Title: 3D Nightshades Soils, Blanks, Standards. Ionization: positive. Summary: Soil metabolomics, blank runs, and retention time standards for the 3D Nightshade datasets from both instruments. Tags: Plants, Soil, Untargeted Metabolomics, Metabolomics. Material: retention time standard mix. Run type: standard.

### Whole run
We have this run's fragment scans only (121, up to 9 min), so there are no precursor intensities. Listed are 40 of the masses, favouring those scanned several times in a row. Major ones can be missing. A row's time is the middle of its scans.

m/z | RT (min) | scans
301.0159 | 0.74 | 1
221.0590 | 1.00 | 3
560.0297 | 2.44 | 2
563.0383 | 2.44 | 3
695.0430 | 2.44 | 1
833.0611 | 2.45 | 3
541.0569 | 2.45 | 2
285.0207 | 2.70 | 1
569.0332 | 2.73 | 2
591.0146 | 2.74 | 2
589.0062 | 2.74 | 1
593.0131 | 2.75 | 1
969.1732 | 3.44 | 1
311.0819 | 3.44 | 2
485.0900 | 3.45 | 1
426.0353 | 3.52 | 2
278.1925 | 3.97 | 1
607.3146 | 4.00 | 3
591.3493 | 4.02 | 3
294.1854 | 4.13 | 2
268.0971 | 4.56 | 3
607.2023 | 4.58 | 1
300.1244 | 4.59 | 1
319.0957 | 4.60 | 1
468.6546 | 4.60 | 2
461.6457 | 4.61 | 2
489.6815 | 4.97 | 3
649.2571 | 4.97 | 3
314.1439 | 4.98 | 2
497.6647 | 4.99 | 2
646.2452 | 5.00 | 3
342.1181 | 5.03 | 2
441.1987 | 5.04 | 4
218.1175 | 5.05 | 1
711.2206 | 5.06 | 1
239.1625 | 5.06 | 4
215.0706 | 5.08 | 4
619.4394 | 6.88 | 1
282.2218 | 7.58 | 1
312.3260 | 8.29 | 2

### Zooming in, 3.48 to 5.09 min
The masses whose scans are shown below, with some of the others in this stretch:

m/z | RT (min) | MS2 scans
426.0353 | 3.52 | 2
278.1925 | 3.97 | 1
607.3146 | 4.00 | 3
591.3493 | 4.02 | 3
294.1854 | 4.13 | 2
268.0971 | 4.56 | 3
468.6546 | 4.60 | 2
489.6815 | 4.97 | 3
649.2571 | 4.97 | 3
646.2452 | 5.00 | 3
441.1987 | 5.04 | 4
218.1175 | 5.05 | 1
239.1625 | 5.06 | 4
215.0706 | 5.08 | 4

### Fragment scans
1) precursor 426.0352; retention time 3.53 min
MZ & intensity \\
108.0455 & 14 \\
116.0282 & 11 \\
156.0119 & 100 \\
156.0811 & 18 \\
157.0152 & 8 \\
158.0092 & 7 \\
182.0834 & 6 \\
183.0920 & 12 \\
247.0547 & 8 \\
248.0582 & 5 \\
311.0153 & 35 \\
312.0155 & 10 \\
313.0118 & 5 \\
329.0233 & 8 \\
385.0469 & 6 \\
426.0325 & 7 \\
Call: Likely formula C15H15N5O4S3 ([M+H]+, ion C15H16N5O4S3+).
Chance of each structure for C15H15N5O4S3 [M+H]+: Cc1nnc(NS(=O)(=O)c2ccc(NS(=O)(=O)c3ccc(N)cc3)cc2)s1 (in silico): 0.22; none of these: 0.78
Annotated peaks: 108.0455 C6H6NO+; 116.0282 C3H6N3S+; 156.0119 C6H6NO2S+; 156.0811 C11H10N+; 426.0325 precursor

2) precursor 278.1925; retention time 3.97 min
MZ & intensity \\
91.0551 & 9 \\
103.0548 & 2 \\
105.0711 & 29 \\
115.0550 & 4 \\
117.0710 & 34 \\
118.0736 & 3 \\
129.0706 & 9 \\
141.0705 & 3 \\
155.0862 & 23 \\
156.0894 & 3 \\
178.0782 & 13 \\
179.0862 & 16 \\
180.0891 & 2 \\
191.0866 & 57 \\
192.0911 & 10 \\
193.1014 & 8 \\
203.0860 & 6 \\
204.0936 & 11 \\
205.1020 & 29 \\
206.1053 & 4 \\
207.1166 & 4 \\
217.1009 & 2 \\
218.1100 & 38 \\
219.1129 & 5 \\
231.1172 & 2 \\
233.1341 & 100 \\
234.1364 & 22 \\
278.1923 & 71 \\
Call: C20H23N, seen as [M+H]+. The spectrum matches Amitriptyline, CN(C)CCC=C1c2ccccc2CCc2ccccc21 (MSI level 2).
Annotated peaks: 91.0551 C7H7+ benzyl/tropylium; 103.0548 C8H7+; 105.0711 C8H9+; 115.0550 C9H7+; 117.0710 C9H9+; 129.0706 C10H9+; 141.0705 C11H9+; 155.0862 C12H11+; 179.0862 C14H11+ (C6H13N lost); 191.0866 C15H11+ (C5H13N lost); 193.1014 C15H13+ (C5H11N lost); 205.1020 C16H13+ from *C=C1c2ccccc2CCc2ccccc21; 207.1166 C16H15+ from *C=C1c2ccccc2CCc2ccccc21; 233.1341 C18H17+ (C2H7N lost); 278.1923 precursor

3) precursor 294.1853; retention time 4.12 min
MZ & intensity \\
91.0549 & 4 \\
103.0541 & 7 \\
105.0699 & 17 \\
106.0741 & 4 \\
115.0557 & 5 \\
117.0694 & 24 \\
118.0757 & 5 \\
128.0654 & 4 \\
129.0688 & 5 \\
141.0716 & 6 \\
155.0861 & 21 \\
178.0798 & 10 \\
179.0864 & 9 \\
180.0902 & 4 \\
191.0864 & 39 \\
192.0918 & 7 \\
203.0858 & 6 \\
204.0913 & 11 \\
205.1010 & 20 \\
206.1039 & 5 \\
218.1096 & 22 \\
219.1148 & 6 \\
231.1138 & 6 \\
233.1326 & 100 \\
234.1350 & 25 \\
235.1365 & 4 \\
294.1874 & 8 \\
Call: Ion formula C20H24NO+; adduct and structure open.
Annotated peaks: 103.0541 C8H7+; 105.0699 C8H9+; 115.0557 C9H7+; 117.0694 C9H9+; 129.0688 C10H9+; 155.0861 C12H11+; 179.0864 C14H11+; 191.0864 C15H11+; 205.1010 C16H13+ (C4H11NO lost); 231.1138 C18H15+; 233.1326 C18H17+ (C2H7NO lost); 294.1874 precursor

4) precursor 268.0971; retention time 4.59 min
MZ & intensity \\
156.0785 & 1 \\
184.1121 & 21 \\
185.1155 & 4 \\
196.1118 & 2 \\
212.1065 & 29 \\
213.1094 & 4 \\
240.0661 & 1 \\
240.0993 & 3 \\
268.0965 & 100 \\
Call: Ion formula C16H14NO3+; adduct and structure open.
Annotated peaks: 184.1121 C13H14N+ (C3O3 lost); 196.1118 C14H14N+ (C2O3 lost); 212.1065 C14H14NO+ (C2O2 lost); 240.0993 C15H14NO2+ (CO lost); 268.0965 precursor

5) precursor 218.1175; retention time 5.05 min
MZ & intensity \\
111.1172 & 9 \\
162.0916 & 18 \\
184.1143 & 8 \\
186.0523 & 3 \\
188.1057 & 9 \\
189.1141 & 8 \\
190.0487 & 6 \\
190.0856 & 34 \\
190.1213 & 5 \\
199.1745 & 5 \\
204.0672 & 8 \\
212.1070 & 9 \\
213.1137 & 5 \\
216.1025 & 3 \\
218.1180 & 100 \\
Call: Likely formula C13H15NO2 ([M+H]+, ion C13H16NO2+).
Chance of each structure for C13H15NO2 [M+H]+: O=Cc1cc2c3c(c1O)CCCN3CCC2: 0.52; O=CN1CCCc2ccc3c(c21)CCCO3 (in silico): 0.03; O=COc1cc2c3c(c1)CCCN3CCC2 (in silico): 0.03; none of these: 0.42
Annotated peaks: 162.0916 C10H12NO+ (C3H4O lost); 188.1057 C12H14NO+ (CH2O lost); 190.0856 C11H12NO2+ (C2H4 lost); 190.1213 C12H16NO+ (CO lost); 218.1180 precursor

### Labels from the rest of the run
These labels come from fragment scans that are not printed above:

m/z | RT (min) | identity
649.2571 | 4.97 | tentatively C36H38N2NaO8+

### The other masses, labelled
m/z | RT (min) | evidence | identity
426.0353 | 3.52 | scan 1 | probably C15H15N5O4S3 [M+H]+
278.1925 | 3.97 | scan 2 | putatively Amitriptyline, C20H23N [M+H]+
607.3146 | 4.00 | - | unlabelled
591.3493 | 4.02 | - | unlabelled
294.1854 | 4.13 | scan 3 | C20H24NO+
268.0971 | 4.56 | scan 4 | C16H14NO3+
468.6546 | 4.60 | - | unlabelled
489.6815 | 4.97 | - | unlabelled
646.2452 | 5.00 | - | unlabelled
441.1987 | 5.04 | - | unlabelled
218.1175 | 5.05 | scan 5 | probably C13H15NO2 [M+H]+
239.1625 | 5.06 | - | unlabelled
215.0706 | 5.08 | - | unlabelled